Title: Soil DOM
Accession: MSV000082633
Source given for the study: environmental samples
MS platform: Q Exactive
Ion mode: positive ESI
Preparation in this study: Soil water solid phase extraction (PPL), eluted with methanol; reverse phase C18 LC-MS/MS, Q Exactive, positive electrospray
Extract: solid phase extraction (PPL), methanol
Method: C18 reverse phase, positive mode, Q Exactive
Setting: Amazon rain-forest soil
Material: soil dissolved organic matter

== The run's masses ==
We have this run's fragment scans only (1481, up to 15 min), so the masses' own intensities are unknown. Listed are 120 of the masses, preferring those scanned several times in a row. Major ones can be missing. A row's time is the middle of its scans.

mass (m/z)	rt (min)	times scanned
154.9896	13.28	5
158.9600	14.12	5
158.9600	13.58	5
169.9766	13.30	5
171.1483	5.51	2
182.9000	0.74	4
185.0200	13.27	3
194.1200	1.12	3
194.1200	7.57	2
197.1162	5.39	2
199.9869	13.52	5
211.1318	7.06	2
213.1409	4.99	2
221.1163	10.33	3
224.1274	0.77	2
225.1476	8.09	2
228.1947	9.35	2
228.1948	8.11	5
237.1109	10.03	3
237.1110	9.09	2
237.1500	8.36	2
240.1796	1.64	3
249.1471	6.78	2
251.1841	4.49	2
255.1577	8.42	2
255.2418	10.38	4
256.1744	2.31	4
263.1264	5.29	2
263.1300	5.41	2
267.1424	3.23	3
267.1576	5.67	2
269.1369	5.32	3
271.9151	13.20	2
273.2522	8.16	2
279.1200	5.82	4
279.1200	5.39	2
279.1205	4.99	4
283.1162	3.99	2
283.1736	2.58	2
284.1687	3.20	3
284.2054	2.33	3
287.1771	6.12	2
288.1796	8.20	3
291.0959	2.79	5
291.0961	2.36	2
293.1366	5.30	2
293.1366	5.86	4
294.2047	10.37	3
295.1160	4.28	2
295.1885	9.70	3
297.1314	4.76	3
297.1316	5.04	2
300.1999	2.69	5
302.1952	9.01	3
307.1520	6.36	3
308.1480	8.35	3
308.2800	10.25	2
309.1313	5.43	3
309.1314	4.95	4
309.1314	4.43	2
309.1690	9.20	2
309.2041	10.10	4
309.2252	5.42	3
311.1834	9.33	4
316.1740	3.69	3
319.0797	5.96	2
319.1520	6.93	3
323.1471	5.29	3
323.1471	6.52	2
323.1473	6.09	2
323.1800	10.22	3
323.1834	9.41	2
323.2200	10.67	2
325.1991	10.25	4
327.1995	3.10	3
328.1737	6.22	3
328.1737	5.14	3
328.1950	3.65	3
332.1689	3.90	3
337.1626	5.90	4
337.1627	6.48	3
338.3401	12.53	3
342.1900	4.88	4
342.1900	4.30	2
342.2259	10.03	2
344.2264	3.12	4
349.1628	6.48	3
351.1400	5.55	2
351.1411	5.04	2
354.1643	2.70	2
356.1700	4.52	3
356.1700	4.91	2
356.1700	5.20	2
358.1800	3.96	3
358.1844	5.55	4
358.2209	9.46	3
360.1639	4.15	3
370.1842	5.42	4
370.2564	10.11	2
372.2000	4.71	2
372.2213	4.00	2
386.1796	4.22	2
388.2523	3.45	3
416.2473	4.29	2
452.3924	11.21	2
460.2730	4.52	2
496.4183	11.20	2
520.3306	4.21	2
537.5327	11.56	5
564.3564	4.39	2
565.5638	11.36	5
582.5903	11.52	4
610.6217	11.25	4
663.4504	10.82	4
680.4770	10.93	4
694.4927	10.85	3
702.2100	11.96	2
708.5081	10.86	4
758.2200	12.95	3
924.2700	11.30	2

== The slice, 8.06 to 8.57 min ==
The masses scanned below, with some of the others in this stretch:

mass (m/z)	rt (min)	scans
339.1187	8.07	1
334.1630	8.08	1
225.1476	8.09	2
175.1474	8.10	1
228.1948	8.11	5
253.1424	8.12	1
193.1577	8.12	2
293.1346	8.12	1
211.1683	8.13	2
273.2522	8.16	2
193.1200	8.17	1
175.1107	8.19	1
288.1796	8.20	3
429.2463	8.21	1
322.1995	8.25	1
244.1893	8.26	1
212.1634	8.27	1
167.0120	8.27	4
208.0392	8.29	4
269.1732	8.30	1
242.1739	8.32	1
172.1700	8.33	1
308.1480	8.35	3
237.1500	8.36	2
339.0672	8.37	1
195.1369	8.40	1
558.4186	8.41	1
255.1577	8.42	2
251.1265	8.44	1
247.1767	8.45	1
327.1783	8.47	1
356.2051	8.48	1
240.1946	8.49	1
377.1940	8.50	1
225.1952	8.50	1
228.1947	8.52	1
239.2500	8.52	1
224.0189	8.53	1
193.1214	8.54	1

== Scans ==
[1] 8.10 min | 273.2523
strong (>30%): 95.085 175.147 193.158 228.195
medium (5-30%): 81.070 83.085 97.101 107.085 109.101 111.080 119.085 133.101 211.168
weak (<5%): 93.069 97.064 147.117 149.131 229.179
Ion formula probably C15H33N2O2+. Another ion of the same compound would help confirm this.
Fragment ions: 81.070 C6H9+; 83.085 C6H11+; 93.069 C7H9+; 95.085 C7H11+; 97.101 C7H13+; 107.085 C8H11+; 109.101 C8H13+; 111.080 C7H11O+; 119.085 C9H11+; 133.101 C10H13+; 147.117 C11H15+; 149.131 C11H17+; 228.195 C13H26NO2+ (C2H7N lost)

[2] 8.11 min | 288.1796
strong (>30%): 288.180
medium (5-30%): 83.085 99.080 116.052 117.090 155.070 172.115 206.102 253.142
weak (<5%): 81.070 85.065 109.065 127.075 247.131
Ion formula C14H26NO5+; adduct and structure open.
Fragment ions: 81.070 C6H9+; 83.085 C6H11+; 99.080 C6H11O+; 109.065 C7H9O+; 117.090 C6H13O2+; 127.075 C7H11O2+; 155.070 C8H11O3+; 206.102 C8H16NO5+ (C6H10 lost); 253.142 C14H21O4+ (H2O + NH3 lost); 288.180 C14H26NO5+ (precursor)

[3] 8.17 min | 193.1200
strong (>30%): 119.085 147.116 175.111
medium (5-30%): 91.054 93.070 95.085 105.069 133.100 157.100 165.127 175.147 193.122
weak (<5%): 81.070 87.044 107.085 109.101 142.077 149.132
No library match. No formula scored well. Small ions: 165.127 C11H17O+, 147.116 C11H15+, 133.100 C10H13+, 119.085 C9H11+, 105.069 C8H9+, 95.085 C7H11+, 93.070 C7H9+, 91.054 C7H7+.

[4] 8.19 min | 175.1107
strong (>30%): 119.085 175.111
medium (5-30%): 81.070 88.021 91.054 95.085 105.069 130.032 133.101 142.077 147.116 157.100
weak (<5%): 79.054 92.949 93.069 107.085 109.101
Ion formula C12H15O+; adduct and structure open.
Fragment ions: 81.070 C6H9+ (C6H6O lost); 91.054 C7H7+ (C5H8O lost); 93.069 C7H9+ (C5H6O lost); 95.085 C7H11+ (C5H4O lost); 105.069 C8H9+ (C4H6O lost); 107.085 C8H11+ (C4H4O lost); 119.085 C9H11+ (C3H4O lost); 133.101 C10H13+ (C2H2O lost); 142.077 C11H10+•; 147.116 C11H15+ (CO lost); 157.100 C12H13+ (H2O lost); 175.111 C12H15O+ (precursor)

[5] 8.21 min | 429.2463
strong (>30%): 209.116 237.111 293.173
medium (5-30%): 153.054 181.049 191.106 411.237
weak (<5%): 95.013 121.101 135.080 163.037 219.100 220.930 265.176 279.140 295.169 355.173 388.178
Ion formula C22H37O8+; adduct and structure open.
Fragment ions: 153.054 C8H9O3+; 181.049 C9H9O4+; 191.106 C12H15O2+; 209.116 C12H17O3+; 237.111 C13H17O4+; 293.173 C17H25O4+; 355.173 C18H27O7+ (C4H10O lost); 411.237 C22H35O7+ (H2O lost)

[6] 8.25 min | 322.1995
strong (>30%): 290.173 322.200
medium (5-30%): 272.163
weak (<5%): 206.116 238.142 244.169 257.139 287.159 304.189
Ion formula C18H28NO4+; adduct and structure open.
Chance of each structure for C18H27NO4 [M+H]+: CCCC(=C1C(=O)CC(C)(C)C(C(=O)OC)C1=O)N1CCCC1 0.11; CCCC(=O)C1=C(N2CCCC2)CC(C)(C)C(C(=O)OC)C1=O 0.04; not listed 0.85
Fragment ions: 206.116 C12H16NO2+; 238.142 C13H20NO3+ (C5H8O lost); 272.163 C17H22NO2+; 290.173 C17H24NO3+ (CH4O lost); 304.189 C18H26NO3+ (H2O lost); 322.200 C18H28NO4+ (precursor)

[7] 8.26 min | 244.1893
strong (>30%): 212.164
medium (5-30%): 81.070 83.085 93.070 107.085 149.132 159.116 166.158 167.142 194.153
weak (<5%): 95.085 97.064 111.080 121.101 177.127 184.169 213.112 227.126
Likely formula C13H25NO3 ([M+H]+, ion C13H26NO3+).
Fragment ions: 81.070 C6H9+; 83.085 C6H11+; 93.070 C7H9+; 107.085 C8H11+; 149.132 C11H17+; 159.116 C12H15+; 166.158 C11H20N+ (C2H6O3 lost); 167.142 C11H19O+ (C2H7NO2 lost); 184.169 C11H22NO+ (C2H4O2 lost); 194.153 C12H20NO+; 212.164 C12H22NO2+ (CH4O lost)

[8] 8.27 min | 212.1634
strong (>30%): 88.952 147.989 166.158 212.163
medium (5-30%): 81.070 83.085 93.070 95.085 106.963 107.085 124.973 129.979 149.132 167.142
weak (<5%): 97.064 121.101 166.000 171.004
Ion formula C12H22NO2+; adduct and structure open. A better scan would help confirm this. Much of the strong signal is not assigned to this ion.

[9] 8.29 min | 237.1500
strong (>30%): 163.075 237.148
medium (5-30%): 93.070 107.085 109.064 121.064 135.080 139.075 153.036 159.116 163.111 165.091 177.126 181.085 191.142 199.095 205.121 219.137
Likely formula C14H20O3 ([M+H]+, ion C14H21O3+).
Fragment ions: 93.070 C7H9+; 107.085 C8H11+; 109.064 C7H9O+; 121.064 C8H9O+; 135.080 C9H11O+; 139.075 C8H11O2+ (C6H10O lost); 159.116 C12H15+ (C2H6O3 lost); 163.075 C10H11O2+ (C4H10O lost); 163.111 C11H15O+ (C3H6O2 lost); 165.091 C10H13O2+ (C4H8O lost); 177.126 C12H17O+ (C2H4O2 lost); 181.085 C10H13O3+ (C4H8 lost); 191.142 C13H19O+ (CH2O2 lost); 205.121 C13H17O2+ (CH4O lost); 219.137 C14H19O2+ (H2O lost); 237.148 C14H21O3+ (precursor)

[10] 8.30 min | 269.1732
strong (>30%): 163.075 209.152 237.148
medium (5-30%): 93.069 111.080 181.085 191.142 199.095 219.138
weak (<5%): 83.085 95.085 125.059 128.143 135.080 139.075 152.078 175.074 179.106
Likely formula C15H24O4 ([M+H]+, ion C15H25O4+).
Fragment ions: 83.085 C6H11+; 93.069 C7H9+; 111.080 C7H11O+; 139.075 C8H11O2+; 181.085 C10H13O3+ (C5H12O lost); 191.142 C13H19O+ (C2H6O3 lost); 199.095 C10H15O4+ (C5H10 lost); 209.152 C13H21O2+ (C2H4O2 lost); 219.138 C14H19O2+; 237.148 C14H21O3+ (CH4O lost)

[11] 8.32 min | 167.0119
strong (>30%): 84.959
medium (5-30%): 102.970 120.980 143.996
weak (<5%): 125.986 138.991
Reads as inorganic or metal-containing ion.

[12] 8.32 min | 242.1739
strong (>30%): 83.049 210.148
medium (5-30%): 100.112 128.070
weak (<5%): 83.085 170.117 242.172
Ion formula C13H24NO3+; adduct and structure open.
Fragment ions: 83.049 C5H7O+; 83.085 C6H11+; 100.112 C6H14N+; 128.070 C6H10NO2+; 210.148 C12H20NO2+ (CH4O lost); 242.172 C13H24NO3+ (precursor)

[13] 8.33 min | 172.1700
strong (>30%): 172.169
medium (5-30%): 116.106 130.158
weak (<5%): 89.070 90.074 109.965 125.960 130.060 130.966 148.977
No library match. No formula scored well. Precursor loses C2H2O to 130.158. Small ions: 130.158 C8H20N+, 116.106 C6H14NO+.

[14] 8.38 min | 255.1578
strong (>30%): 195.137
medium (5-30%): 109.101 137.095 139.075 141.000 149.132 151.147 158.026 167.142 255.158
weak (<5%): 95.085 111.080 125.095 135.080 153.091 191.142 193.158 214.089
Ion formula C14H23O4+; adduct and structure open.
Fragment ions: 95.085 C7H11+; 109.101 C8H13+; 125.095 C8H13O+; 135.080 C9H11O+; 137.095 C9H13O+; 139.075 C8H11O2+; 149.132 C11H17+; 151.147 C11H19+; 167.142 C11H19O+ (C3H4O3 lost); 191.142 C13H19O+ (CH2O2 + H2O lost); 193.158 C13H21O+ (CH2O3 lost); 195.137 C12H19O2+ (C2H4O2 lost); 255.158 C14H23O4+ (precursor)

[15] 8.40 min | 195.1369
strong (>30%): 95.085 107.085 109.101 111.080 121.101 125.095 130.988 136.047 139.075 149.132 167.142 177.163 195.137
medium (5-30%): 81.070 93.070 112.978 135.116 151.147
Ion formula C12H19O2+; adduct and structure open.
Fragment ions: 81.070 C6H9+; 93.070 C7H9+; 95.085 C7H11+; 107.085 C8H11+ (C4H8O2 lost); 109.101 C8H13+ (C4H6O2 lost); 111.080 C7H11O+ (C5H8O lost); 121.101 C9H13+ (C3H6O2 lost); 125.095 C8H13O+ (C4H6O lost); 135.116 C10H15+ (C2H4O2 lost); 139.075 C8H11O2+ (C4H8 lost); 149.132 C11H17+ (CH2O2 lost); 151.147 C11H19+ (CO2 lost); 167.142 C11H19O+ (CO lost); 195.137 C12H19O2+ (precursor)

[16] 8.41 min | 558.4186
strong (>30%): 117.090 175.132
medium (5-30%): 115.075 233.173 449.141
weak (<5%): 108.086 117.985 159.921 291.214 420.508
[M+NH4]+ of C27H56O10; best candidate, uncertain: PPG (9), CC(O)COC(C)COC(C)COC(C)COC(C)COC(C)COC(C)COC(C)COC(C)CO.
Chance of each structure for C27H56O10 [M+NH4]+: PPG (9), CC(O)COC(C)COC(C)COC(C)COC(C)COC(C)COC(C)COC(C)COC(C)CO 0.66; not listed 0.34
Fragment ions: 115.075 C6H11O2+; 117.090 C6H13O2+; 175.132 C9H19O3+; 233.173 C12H25O4+

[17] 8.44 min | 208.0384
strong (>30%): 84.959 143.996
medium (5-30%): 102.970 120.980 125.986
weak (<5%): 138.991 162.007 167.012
Likely calcium adduct ion: CaC7H10N3O2+.

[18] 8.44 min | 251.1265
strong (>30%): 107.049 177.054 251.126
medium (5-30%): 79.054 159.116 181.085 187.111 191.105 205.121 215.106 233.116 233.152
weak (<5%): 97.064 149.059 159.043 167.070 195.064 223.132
Likely formula C14H18O4 ([M+H]+, ion C14H19O4+).
Fragment ions: 79.054 C6H7+; 97.064 C6H9O+; 107.049 C7H7O+; 149.059 C9H9O2+; 159.116 C12H15+ (C2H4O4 lost); 167.070 C9H11O3+ (C5H8O lost); 177.054 C10H9O3+ (C4H10O lost); 181.085 C10H13O3+ (C4H6O lost); 187.111 C13H15O+ (CH2O2 + H2O lost); 191.105 C12H15O2+ (C2H4O2 lost); 195.064 C10H11O4+ (C4H8 lost); 205.121 C13H17O2+ (CH2O2 lost); 215.106 C14H15O2+ (2 H2O lost); 223.132 C13H19O3+ (CO lost); 233.116 C14H17O3+ (H2O lost); 251.126 C14H19O4+ (precursor)

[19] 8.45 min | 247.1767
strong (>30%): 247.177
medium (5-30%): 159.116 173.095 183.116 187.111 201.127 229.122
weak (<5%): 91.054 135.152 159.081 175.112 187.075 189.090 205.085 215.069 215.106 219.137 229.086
Ion formula C13H24N2NaO+; adduct and structure open. Another ion of the same compound would help confirm this.

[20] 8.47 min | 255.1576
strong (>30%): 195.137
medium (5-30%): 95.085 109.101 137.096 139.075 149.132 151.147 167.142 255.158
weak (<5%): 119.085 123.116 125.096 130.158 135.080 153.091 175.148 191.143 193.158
Ion formula C14H23O4+; adduct and structure open.
Fragment ions: 95.085 C7H11+; 109.101 C8H13+; 125.096 C8H13O+; 137.096 C9H13O+; 139.075 C8H11O2+; 149.132 C11H17+; 151.147 C11H19+; 167.142 C11H19O+ (C3H4O3 lost); 195.137 C12H19O2+ (C2H4O2 lost); 255.158 C14H23O4+ (precursor)

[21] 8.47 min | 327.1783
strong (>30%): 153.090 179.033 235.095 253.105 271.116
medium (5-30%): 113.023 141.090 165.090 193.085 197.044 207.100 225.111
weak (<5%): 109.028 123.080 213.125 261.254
Likely formula C17H26O6 ([M+H]+, ion C17H27O6+).
Fragment ions: 109.028 C6H5O2+; 113.023 C5H5O3+; 141.090 C8H13O2+; 153.090 C9H13O2+; 165.090 C10H13O2+; 179.033 C9H7O4+; 193.085 C11H13O3+; 197.044 C9H9O5+; 207.100 C12H15O3+; 225.111 C12H17O4+; 253.105 C13H17O5+ (C4H10O lost); 271.116 C13H19O6+ (C4H8 lost)

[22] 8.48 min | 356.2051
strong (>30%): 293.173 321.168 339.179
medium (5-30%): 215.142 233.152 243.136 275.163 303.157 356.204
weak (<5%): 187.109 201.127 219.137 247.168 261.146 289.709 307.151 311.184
Likely formula C18H26O6 ([M+NH4]+, ion C18H30NO6+).
Fragment ions: 215.142 C15H19O+; 233.152 C15H21O2+; 243.136 C16H19O2+; 275.163 C17H23O3+; 293.173 C17H25O4+ (CH5NO2 lost); 303.157 C18H23O4+ (2 H2O + NH3 lost); 321.168 C18H25O5+ (H2O + NH3 lost); 339.179 C18H27O6+ (NH3 lost); 356.204 C18H30NO6+ (precursor)

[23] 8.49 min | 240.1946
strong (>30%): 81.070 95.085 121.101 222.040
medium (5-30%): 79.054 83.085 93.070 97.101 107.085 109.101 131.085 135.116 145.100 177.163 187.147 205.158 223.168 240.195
Ion formula C14H26NO2+; adduct and structure open.
Fragment ions: 79.054 C6H7+; 81.070 C6H9+; 83.085 C6H11+; 93.070 C7H9+; 95.085 C7H11+; 97.101 C7H13+; 107.085 C8H11+; 109.101 C8H13+; 121.101 C9H13+; 131.085 C10H11+; 135.116 C10H15+; 145.100 C11H13+; 177.163 C13H21+ (CH5NO2 lost); 187.147 C14H19+ (2 H2O + NH3 lost); 205.158 C14H21O+ (H2O + NH3 lost); 223.168 C14H23O2+ (NH3 lost); 240.195 C14H26NO2+ (precursor)

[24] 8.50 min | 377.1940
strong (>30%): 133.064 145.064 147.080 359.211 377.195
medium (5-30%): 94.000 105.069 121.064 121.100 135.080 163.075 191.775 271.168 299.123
Likely formula C21H28O6 ([M+H]+, ion C21H29O6+).
Fragment ions: 105.069 C8H9+; 121.064 C8H9O+; 121.100 C9H13+; 133.064 C9H9O+; 135.080 C9H11O+; 145.064 C10H9O+; 147.080 C10H11O+; 163.075 C10H11O2+; 271.168 C18H23O2+; 377.195 C21H29O6+ (precursor)

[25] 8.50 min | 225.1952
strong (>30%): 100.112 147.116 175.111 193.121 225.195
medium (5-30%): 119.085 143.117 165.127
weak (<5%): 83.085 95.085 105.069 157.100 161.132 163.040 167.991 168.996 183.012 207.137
[M+H]+ of C13H24N2O; best candidate, uncertain: Dicyclohexylurea, O=C(NC1CCCCC1)NC1CCCCC1. A better scan would help confirm this.
Chance of each structure for C13H24N2O [M+H]+: Dicyclohexylurea, O=C(NC1CCCCC1)NC1CCCCC1 0.54; not listed 0.46
Fragment ions: 83.085 C6H11+; 95.085 C7H11+; 100.112 C6H14N+; 105.069 C8H9+; 119.085 C9H11+; 143.117 C7H15N2O+ (C6H10 lost); 147.116 C11H15+; 161.132 C12H17+; 165.127 C11H17O+ (C2H8N2 lost); 225.195 C13H25N2O+ (precursor)

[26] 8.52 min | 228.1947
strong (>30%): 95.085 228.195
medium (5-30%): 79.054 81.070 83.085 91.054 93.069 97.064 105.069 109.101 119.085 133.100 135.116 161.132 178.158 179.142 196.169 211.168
Likely formula C13H25NO2 ([M+H]+, ion C13H26NO2+).
Fragment ions: 79.054 C6H7+; 81.070 C6H9+; 83.085 C6H11+; 91.054 C7H7+; 93.069 C7H9+; 95.085 C7H11+; 97.064 C6H9O+; 105.069 C8H9+; 109.101 C8H13+; 119.085 C9H11+; 133.100 C10H13+; 135.116 C10H15+; 161.132 C12H17+; 178.158 C12H20N+; 179.142 C12H19O+; 196.169 C12H22NO+ (CH4O lost); 211.168 C13H23O2+ (NH3 lost); 228.195 C13H26NO2+ (precursor)

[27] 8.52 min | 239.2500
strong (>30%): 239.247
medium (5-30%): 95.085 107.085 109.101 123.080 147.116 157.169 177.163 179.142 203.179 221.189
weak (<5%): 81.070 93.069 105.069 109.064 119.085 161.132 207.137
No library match. No formula scored well. Small ions: 81.070 C6H9+.

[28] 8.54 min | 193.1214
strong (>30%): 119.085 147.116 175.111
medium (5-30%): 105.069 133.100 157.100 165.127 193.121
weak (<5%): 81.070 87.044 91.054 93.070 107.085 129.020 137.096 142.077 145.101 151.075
Ion formula C12H17O2+; adduct and structure open.
Fragment ions: 105.069 C8H9+ (C4H8O2 lost); 119.085 C9H11+ (C3H6O2 lost); 133.100 C10H13+ (C2H4O2 lost); 147.116 C11H15+ (CH2O2 lost); 157.100 C12H13+ (2 H2O lost); 165.127 C11H17O+ (CO lost); 175.111 C12H15O+ (H2O lost); 193.121 C12H17O2+ (precursor)

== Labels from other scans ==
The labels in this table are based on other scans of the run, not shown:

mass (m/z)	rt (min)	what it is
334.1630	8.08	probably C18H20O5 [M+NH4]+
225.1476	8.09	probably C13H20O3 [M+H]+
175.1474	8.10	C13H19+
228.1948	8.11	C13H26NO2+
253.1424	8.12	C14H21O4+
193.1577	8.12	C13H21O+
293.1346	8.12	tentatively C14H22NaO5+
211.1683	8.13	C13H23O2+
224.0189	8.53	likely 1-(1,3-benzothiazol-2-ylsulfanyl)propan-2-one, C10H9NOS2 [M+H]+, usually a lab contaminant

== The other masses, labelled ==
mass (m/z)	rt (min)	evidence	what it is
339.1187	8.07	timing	probably [M+Na]+ of the molecule that gives 334.1630 (C18H20O5)
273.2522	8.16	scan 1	tentatively C15H33N2O2+
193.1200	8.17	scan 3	unassigned
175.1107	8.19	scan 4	C12H15O+
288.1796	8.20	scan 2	C14H26NO5+
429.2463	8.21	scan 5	C22H37O8+
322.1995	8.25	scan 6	C18H28NO4+
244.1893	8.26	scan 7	probably C13H25NO3 [M+H]+
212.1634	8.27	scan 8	probably C12H22NO2+ (the spectrum may be mixed)
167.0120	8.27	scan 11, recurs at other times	probably an inorganic or metal-containing ion (perhaps background, or a peak's tail)
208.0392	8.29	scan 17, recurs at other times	probably a calcium adduct ion (perhaps background, or a peak's tail)
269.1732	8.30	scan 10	probably C15H24O4 [M+H]+
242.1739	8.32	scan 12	C13H24NO3+
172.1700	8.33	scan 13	unassigned
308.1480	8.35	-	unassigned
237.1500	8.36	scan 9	probably C14H20O3 [M+H]+
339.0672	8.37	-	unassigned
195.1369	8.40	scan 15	C12H19O2+
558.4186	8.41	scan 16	tentatively PPG (9), C27H56O10 [M+NH4]+, usually a lab contaminant
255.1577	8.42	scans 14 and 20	C14H23O4+
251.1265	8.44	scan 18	probably C14H18O4 [M+H]+
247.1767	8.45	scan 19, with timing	probably [M+Na]+ of the molecule that gives 225.1952 (tentatively Dicyclohexylurea), usually a lab contaminant
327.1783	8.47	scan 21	probably C17H26O6 [M+H]+
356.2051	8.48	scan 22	probably C18H26O6 [M+NH4]+
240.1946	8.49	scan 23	C14H26NO2+
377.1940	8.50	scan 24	probably C21H28O6 [M+H]+
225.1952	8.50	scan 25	tentatively Dicyclohexylurea, C13H24N2O [M+H]+, usually a lab contaminant
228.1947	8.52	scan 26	probably C13H25NO2 [M+H]+
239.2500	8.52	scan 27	unassigned
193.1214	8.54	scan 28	C12H17O2+

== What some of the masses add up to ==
- At 8.08 min, 2 masses probably come from one molecule, C18H20O5: 334.1630 [M+NH4]+ and 339.1187 [M+Na]+.
- At 8.50 min, 2 masses probably come from one molecule, tentatively Dicyclohexylurea (C13H24N2O), usually a lab contaminant: 225.1952 [M+H]+ and 247.1767 [M+Na]+.